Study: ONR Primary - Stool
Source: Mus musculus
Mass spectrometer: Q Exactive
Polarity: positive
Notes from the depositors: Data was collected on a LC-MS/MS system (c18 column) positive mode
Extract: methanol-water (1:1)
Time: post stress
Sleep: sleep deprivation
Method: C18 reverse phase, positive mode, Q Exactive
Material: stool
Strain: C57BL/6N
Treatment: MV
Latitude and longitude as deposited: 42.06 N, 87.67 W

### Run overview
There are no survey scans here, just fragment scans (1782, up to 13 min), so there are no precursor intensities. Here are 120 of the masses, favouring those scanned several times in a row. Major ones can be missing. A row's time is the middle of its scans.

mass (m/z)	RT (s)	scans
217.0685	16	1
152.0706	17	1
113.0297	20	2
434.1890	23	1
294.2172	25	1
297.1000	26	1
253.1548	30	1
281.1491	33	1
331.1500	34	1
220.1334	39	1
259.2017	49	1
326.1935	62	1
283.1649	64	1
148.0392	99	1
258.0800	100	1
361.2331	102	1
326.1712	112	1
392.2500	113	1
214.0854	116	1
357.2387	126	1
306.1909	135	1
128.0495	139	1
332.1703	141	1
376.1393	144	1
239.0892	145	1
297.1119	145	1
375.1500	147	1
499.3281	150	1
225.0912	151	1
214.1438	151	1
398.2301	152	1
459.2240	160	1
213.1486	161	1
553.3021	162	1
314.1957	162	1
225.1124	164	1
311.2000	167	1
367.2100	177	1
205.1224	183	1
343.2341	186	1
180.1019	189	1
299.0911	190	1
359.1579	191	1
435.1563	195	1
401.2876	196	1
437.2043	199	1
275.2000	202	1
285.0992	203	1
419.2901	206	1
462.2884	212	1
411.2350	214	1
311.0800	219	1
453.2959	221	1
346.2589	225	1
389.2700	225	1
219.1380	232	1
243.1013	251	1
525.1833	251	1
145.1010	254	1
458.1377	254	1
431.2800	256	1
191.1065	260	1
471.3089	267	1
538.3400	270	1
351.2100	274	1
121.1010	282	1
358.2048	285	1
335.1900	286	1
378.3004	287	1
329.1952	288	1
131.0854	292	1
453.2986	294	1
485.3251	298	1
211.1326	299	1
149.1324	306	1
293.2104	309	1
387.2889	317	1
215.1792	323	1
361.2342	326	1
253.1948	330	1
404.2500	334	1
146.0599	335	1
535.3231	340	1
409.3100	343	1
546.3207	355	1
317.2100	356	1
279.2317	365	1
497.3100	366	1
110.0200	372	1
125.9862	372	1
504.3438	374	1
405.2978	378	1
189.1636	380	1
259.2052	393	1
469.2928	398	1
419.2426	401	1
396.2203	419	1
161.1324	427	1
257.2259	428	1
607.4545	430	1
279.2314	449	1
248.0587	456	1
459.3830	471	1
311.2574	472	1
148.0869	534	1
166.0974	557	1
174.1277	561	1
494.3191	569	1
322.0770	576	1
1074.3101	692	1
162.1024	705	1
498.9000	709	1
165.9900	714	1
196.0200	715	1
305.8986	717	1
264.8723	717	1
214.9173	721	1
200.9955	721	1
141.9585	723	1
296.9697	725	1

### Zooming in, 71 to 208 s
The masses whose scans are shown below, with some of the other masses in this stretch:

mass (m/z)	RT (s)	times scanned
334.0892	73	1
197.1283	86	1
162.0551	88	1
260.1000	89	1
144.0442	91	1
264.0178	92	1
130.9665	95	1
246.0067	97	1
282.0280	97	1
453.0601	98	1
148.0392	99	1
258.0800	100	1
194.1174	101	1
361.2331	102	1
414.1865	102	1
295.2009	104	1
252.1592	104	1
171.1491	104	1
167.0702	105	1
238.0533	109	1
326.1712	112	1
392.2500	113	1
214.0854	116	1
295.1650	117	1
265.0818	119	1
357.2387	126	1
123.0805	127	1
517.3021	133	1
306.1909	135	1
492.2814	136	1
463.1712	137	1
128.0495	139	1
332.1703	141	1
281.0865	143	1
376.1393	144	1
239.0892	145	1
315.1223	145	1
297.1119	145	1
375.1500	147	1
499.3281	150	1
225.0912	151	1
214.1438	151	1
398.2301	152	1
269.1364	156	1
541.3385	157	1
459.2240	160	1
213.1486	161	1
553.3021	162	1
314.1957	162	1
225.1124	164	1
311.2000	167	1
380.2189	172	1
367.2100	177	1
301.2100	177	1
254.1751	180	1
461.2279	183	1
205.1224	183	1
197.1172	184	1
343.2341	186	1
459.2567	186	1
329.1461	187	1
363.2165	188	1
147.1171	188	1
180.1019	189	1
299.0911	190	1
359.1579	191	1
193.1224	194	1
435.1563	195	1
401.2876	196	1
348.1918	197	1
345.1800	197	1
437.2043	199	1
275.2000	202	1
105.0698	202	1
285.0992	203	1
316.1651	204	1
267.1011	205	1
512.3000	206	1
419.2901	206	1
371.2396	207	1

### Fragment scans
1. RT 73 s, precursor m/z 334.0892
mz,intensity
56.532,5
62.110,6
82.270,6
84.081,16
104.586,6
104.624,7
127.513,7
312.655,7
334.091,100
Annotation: Ion formula C14H17NNaO7+; adduct and structure open. Another ion of the same compound would help confirm this.

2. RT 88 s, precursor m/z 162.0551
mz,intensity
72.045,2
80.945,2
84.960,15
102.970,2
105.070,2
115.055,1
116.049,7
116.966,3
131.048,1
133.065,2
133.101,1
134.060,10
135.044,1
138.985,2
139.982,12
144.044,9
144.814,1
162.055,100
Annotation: Tentative composition C9H8NO2+.

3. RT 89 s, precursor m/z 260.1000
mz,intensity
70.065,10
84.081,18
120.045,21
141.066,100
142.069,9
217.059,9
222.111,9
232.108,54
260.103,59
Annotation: Tentative composition C13H14N3O3+.
Assigned peaks: 260.103 = C13H14N3O3+ (precursor) | 232.108 = C12H14N3O2+ (CO lost) | 141.066 = C6H9N2O2+ (C7H5NO lost) | 120.045 = C7H6NO+ (C6H8N2O2 lost) | 84.081 = C5H10N+ (C8H4N2O3 lost) | 70.065 = C4H8N+ (C9H6N2O3 lost)

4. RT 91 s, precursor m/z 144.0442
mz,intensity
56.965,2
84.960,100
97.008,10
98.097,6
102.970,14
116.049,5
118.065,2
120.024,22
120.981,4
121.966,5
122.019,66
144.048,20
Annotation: Tentative composition C9H6NO+. A better scan would help confirm this. Some main peaks are unassigned, so the spectrum may be mixed.

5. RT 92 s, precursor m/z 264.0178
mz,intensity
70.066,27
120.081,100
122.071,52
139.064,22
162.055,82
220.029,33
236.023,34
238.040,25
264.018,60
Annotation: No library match. No confident formula. Neutral losses: CO to 236.023, CO2 to 220.029. By mass alone: 70.066 C4H8N+.

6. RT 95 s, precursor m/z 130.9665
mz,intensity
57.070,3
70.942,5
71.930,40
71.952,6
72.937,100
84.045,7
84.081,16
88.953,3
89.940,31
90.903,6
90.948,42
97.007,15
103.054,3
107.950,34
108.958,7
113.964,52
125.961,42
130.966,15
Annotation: Likely inorganic or metal-containing ion.

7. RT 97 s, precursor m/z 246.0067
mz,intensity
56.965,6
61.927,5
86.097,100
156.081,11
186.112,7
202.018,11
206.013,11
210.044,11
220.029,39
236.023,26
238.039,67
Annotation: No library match. No confident formula. Neutral losses: CO2 to 202.018.

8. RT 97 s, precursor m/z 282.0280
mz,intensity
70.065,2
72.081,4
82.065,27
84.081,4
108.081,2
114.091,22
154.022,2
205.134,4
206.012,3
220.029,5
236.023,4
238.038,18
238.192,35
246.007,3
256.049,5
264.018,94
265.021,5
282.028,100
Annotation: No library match. No confident formula. Neutral losses: H2O to 264.018, CO2 to 238.038. By mass alone: 114.091 C6H12NO+, 82.065 C5H8N+.

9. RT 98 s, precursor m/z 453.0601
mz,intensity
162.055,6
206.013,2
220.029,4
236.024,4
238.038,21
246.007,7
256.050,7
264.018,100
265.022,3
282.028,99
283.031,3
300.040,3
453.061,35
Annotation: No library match. Ranked ion formulas (unconfirmed): C18H17N2O10S+, score 0.25.

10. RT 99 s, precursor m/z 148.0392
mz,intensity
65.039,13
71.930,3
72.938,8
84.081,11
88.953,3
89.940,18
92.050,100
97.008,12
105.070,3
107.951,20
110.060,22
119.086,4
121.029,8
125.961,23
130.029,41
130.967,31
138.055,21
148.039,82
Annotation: Ion formula C8H6NO2+; adduct and structure open.

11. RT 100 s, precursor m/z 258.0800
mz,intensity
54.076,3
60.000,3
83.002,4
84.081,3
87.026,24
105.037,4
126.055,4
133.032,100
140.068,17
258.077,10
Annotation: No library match. Ranked ion formulas (unconfirmed): C11H16NO4S+, score 0.23.

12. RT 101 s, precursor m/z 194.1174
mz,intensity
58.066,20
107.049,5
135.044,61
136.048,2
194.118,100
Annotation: Ion C11H16NO2+, likely [M]+ of C11H16NO2; structure open.
Structure candidates for C11H16NO2 [M]+, most likely first: 0.50 (4-carboxyphenyl)methyl-trimethylazanium, C[N+](C)(C)Cc1ccc(C(=O)O)cc1 | 0.06 (3-carboxyphenyl)methyl-trimethylazanium, C[N+](C)(C)Cc1cccc(C(=O)O)c1 | 0.44 something else
Assigned peaks: 194.118 = C11H16NO2+ (precursor) | 135.044 = C8H7O2+ (C3H9N lost) | 107.049 = C7H7O+ (C4H9NO lost) | 58.066 = C3H8N+ (C8H8O2 lost)

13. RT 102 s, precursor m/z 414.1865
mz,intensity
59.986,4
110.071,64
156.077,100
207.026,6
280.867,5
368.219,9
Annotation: Tentative composition C18H28N3O8+. A better scan would help confirm this.
Structure candidates for C18H27N3O8 [M+H]+, most likely first: 0.09 CC(C)OC(=O)CC(O)(CC(=O)NC(Cc1cnc[nH]1)C(=O)O)C(=O)OC(C)C (in silico) | 0.04 CC(C)OC(=O)CC(O)(CC(=O)OC(C)C)C(=O)NC(Cc1cnc[nH]1)C(=O)O (in silico) | 0.87 something else
Assigned peaks: 156.077 = C6H10N3O2+ | 110.071 = C5H8N3+

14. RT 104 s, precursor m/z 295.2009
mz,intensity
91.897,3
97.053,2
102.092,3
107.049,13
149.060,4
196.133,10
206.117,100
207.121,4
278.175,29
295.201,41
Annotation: Ion formula C16H27N2O3+; adduct and structure open. A better scan would help confirm this.
Assigned peaks: 295.201 = C16H27N2O3+ (precursor) | 278.175 = C16H24NO3+ (NH3 lost) | 206.117 = C12H16NO2+ (C4H11NO lost) | 196.133 = C11H18NO2+ (C5H9NO lost) | 149.060 = C9H9O2+ (C7H18N2O lost) | 107.049 = C7H7O+ (C9H20N2O2 lost)

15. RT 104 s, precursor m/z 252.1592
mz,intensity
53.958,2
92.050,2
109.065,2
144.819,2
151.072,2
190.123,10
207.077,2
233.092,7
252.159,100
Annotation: Tentative composition C14H22NO3+.

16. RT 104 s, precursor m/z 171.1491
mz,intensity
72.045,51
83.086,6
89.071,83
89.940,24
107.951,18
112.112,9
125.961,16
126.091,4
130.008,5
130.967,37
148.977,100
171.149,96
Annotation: Tentative composition C9H19N2O+.

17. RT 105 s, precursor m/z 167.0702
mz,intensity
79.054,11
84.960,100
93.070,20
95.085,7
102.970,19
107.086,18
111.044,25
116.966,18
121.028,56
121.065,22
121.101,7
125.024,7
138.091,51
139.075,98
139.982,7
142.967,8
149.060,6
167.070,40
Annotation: Ion C9H11O3+, likely [M+H]+ of C9H10O3; structure open.
Structure candidates for C9H10O3 [M+H]+, most likely first: 0.04 3-phenyllactic acid, O=C(O)C(O)Cc1ccccc1 | 0.04 2-(4-hydroxyphenyl)propionic acid, CC(C(=O)O)c1ccc(O)cc1 | 0.04 3-(4-hydroxyphenyl)propionic acid, O=C(O)CCc1ccc(O)cc1 | 0.88 something else
Assigned peaks: 167.070 = C9H11O3+ (precursor) | 149.060 = C9H9O2+ (H2O lost) | 139.075 = C8H11O2+ (CO lost) | 125.024 = C6H5O3+ (C3H6 lost) | 121.065 = C8H9O+ (CH2O2 lost) | 121.028 = C7H5O2+ (C2H6O lost) | 111.044 = C6H7O2+ (C3H4O lost) | 95.085 = C7H11+ (C2O3 lost) | 93.070 = C7H9+ (C2H2O3 lost) | 79.054 = C6H7+ (C3H4O3 lost)

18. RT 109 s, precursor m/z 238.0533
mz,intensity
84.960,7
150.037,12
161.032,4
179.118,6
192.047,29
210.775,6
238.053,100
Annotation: Ion C11H12NO3S+, likely [M+H]+ of C11H11NO3S; structure open. A better scan would help confirm this.
Assigned peaks: 238.053 = C11H12NO3S+ (precursor) | 192.047 = C10H10NOS+ (CH2O2 lost) | 150.037 = C8H8NS+ (C3H4O3 lost)

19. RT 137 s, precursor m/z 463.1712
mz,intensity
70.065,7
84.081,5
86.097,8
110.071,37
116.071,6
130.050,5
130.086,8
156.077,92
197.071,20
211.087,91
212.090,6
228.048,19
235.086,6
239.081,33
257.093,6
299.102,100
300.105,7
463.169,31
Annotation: Likely metal adduct ion.

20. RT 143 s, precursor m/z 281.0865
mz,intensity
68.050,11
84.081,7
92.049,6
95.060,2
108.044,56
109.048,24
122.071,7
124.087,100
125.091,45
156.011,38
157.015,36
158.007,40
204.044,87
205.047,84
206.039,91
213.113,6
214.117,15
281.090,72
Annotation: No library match. No confident formula. By mass alone: 124.087 C6H10N3+, 122.071 C6H8N3+, 108.044 C6H6NO+, 92.049 C6H6N+, 84.081 C5H10N+, 68.050 C4H6N+.

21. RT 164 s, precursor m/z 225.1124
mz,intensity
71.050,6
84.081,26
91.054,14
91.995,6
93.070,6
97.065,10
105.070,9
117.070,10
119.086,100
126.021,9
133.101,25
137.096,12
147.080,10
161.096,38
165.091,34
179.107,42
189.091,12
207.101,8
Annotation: Level 4: C12H16O4 | [M+H]+.
Assigned peaks: 207.101 = C12H15O3+ (H2O lost) | 189.091 = C12H13O2+ (2 H2O lost) | 179.107 = C11H15O2+ (CH2O2 lost) | 165.091 = C10H13O2+ (C2H4O2 lost) | 161.096 = C11H13O+ (CH2O2 + H2O lost) | 147.080 = C10H11O+ (C2H6O3 lost) | 137.096 = C9H13O+ (C3H4O3 lost) | 133.101 = C10H13+ (C2H4O4 lost) | 119.086 = C9H11+ (C3H6O4 lost) | 117.070 = C9H9+ (C3H8O4 lost) | 105.070 = C8H9+ (C4H8O4 lost) | 97.065 = C6H9O+ (C6H8O3 lost) | 93.070 = C7H9+ (C5H8O4 lost) | 91.054 = C7H7+ (C5H10O4 lost) | 71.050 = C4H7O+ (C8H10O3 lost)

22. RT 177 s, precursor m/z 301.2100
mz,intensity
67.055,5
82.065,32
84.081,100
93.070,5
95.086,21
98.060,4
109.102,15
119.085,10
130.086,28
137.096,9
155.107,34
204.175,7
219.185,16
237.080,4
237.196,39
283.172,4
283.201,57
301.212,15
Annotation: Ion C15H29N2O4+, likely [M+H]+ of C15H28N2O4; structure open.
Assigned peaks: 301.212 = C15H29N2O4+ (precursor) | 283.201 = C15H27N2O3+ (H2O lost) | 237.196 = C14H25N2O+ (CH2O2 + H2O lost) | 219.185 = C14H23N2+ | 204.175 = C14H22N+ | 155.107 = C9H15O2+ (C6H14N2O2 lost) | 137.096 = C9H13O+ (C6H16N2O3 lost) | 130.086 = C6H12NO2+ (C9H17NO2 lost) | 119.085 = C9H11+ | 109.102 = C8H13+ (C7H16N2O4 lost) | 95.086 = C7H11+ | 93.070 = C7H9+ | 84.081 = C5H10N+ | 82.065 = C5H8N+ | 67.055 = C5H7+

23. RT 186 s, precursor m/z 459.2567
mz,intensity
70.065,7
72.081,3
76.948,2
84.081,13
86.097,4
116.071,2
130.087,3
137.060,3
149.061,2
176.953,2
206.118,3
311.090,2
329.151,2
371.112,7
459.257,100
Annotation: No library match. No confident formula. By mass alone: 130.087 C6H12NO2+, 116.071 C5H10NO2+, 86.097 C5H12N+, 84.081 C5H10N+, 72.081 C4H10N+, 70.065 C4H8N+.

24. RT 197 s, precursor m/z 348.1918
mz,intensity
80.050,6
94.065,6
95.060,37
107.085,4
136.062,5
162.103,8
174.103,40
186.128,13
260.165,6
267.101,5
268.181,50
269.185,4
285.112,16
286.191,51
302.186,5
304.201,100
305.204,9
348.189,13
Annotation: Level 4: C18H25N3O4 | [M+H]+.
Assigned peaks: 348.189 = C18H26N3O4+ (precursor) | 304.201 = C17H26N3O2+ (CO2 lost) | 302.186 = C17H24N3O2+ (CH2O2 lost) | 286.191 = C17H24N3O+ (CH2O3 lost) | 268.181 = C17H22N3+ (CH4O4 lost) | 260.165 = C16H22NO2+ (C2H4N2O2 lost) | 186.128 = C13H16N+ (C5H10N2O4 lost) | 174.103 = C10H12N3+ (C8H14O4 lost) | 162.103 = C9H12N3+ (C9H14O4 lost) | 107.085 = C8H11+ | 95.060 = C5H7N2+ | 94.065 = C6H8N+ | 80.050 = C5H6N+

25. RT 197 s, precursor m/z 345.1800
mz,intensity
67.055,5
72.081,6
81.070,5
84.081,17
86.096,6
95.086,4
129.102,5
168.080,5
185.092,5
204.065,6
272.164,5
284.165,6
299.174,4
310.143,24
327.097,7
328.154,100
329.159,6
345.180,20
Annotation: Ion formula C19H25N2O4+; adduct and structure open.
Structure candidates for C19H21NO4 [M+NH4]+, most likely first: 0.06 Naloxone, C=CCN1CCC23c4c5ccc(O)c4OC2C(=O)CCC3(O)C1C5 | 0.04 6-(1-acetylindol-3-yl)-3,3,5,5-tetramethyloxane-2,4-dione, CC(=O)n1cc(C2OC(=O)C(C)(C)C(=O)C2(C)C)c2ccccc21 | 0.90 something else
Assigned peaks: 345.180 = C19H25N2O4+ (precursor) | 328.154 = C19H22NO4+ (NH3 lost) | 310.143 = C19H20NO3+ (H2O + NH3 lost) | 299.174 = C18H23N2O2+ (CH2O2 lost) | 284.165 = C18H22NO2+ (CH3NO2 lost) | 272.164 = C17H22NO2+ (C2H3NO2 lost) | 204.065 = C11H10NO3+ (C8H15NO lost) | 185.092 = C8H13N2O3+ (C11H12O lost) | 168.080 = C12H10N+ (C7H15NO4 lost) | 129.102 = C6H13N2O+ | 95.086 = C7H11+ | 86.096 = C5H12N+ | 84.081 = C5H10N+ | 81.070 = C6H9+ | 72.081 = C4H10N+ | 67.055 = C5H7+

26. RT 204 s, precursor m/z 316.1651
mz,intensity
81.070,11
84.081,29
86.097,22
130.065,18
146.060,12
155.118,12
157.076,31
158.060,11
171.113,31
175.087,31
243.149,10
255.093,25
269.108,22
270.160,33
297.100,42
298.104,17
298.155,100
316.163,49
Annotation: [M+H]+ of C17H21N3O3; probably CC(C)CC1NC(=O)C2CC3(O)c4ccccc4NC3N2C1=O or a near isomer.
Structure candidates for C17H21N3O3 [M+H]+, most likely first: 0.32 CC(C)CC1NC(=O)C2CC3(O)c4ccccc4NC3N2C1=O | 0.05 CCC(C)C1NC(=O)C2CC3(O)c4ccccc4NC3N2C1=O (in silico) | 0.63 something else
Assigned peaks: 316.163 = C17H22N3O3+ (precursor) | 298.155 = C17H20N3O2+ (H2O lost) | 270.160 = C16H20N3O+ (CH2O2 lost) | 243.149 = C15H19N2O+ (C2H3NO2 lost) | 175.087 = C10H11N2O+ (C7H11NO2 lost) | 171.113 = C8H15N2O2+ (C9H7NO lost) | 158.060 = C10H8NO+ (C7H14N2O2 lost) | 157.076 = C10H9N2+ (C7H13NO3 lost) | 155.118 = C8H15N2O+ (C9H7NO2 lost) | 146.060 = C9H8NO+ (C8H14N2O2 lost) | 130.065 = C9H8N+ (C8H14N2O3 lost) | 86.097 = C5H12N+ | 84.081 = C5H10N+ | 81.070 = C6H9+

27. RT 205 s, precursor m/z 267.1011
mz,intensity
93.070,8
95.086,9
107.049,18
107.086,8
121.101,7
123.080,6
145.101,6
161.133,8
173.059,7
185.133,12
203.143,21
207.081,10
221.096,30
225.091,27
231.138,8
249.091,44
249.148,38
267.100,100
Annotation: Ion formula C17H15O3+; adduct and structure open.
Assigned peaks: 267.100 = C17H15O3+ (precursor) | 249.091 = C17H13O2+ (H2O lost) | 225.091 = C15H13O2+ (C2H2O lost) | 221.096 = C16H13O+ (CH2O2 lost) | 207.081 = C15H11O+ (C2H4O2 lost) | 173.059 = C11H9O2+ (C6H6O lost) | 107.049 = C7H7O+ (C10H8O2 lost) | 93.070 = C7H9+ (C10H6O3 lost)

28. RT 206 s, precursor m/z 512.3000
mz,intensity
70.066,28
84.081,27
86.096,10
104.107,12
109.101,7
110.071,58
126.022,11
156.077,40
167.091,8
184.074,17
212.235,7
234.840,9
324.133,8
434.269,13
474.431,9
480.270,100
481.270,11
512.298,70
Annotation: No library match. No confident formula. By mass alone: 110.071 C5H8N3+, 109.101 C8H13+, 104.107 C5H14NO+, 86.096 C5H12N+, 84.081 C5H10N+, 70.066 C4H8N+.

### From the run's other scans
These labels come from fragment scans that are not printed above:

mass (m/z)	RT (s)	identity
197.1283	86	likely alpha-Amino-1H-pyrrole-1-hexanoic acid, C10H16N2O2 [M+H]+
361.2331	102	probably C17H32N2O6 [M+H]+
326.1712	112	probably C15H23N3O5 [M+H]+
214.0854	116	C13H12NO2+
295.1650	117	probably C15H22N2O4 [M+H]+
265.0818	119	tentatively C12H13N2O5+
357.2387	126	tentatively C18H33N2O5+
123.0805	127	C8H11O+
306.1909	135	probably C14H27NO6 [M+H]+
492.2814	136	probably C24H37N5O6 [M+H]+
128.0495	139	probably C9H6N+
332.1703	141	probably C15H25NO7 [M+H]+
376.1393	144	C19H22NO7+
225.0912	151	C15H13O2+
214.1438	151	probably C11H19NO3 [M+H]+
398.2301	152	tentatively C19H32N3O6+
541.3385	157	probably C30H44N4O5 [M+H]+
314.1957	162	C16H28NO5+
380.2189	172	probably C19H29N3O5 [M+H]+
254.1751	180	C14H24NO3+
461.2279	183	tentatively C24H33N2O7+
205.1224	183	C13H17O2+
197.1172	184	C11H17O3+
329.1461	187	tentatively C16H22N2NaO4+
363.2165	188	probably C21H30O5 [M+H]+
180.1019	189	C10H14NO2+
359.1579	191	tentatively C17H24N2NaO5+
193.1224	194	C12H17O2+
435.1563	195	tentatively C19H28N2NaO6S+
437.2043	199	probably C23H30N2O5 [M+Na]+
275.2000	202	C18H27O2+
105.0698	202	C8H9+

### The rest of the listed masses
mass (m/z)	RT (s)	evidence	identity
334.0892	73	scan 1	probably C14H17NNaO7+
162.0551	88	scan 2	tentatively C9H8NO2+
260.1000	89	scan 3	tentatively C13H14N3O3+
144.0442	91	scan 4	tentatively C9H6NO+ (the spectrum may be mixed)
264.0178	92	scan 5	unknown
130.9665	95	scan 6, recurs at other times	probably an inorganic or metal-containing ion (perhaps background, or a peak's tail)
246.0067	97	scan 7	unknown
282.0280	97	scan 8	unknown
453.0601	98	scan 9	unknown
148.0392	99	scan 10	probably C8H6NO2+
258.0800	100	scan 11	unknown
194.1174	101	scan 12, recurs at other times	probably C11H16NO2 [M]+ (perhaps background, or a peak's tail)
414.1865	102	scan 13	tentatively C18H28N3O8+
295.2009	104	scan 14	probably C16H27N2O3+
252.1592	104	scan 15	tentatively C14H22NO3+
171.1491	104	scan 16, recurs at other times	tentatively C9H19N2O+ (perhaps background, or a peak's tail)
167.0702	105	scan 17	probably C9H10O3 [M+H]+
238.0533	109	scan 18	probably C11H11NO3S [M+H]+
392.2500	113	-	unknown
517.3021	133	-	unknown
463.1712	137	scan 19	probably a metal adduct ion
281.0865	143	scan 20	unknown
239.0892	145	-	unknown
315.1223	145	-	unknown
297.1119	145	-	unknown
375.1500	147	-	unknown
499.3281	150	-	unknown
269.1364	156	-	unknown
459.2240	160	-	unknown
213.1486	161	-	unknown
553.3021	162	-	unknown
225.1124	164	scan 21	probably C12H16O4 [M+H]+
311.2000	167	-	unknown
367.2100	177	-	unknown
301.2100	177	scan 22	probably C15H28N2O4 [M+H]+
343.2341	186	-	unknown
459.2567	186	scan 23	unknown
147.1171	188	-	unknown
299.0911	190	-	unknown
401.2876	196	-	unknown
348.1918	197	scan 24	probably C18H25N3O4 [M+H]+
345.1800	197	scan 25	C19H25N2O4+
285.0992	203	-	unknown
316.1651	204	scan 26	likely CC(C)CC1NC(=O)C2CC3(O)c4ccccc4NC3N2C1=O or an isomer, C17H21N3O3 [M+H]+
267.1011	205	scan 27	C17H15O3+
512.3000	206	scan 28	unknown
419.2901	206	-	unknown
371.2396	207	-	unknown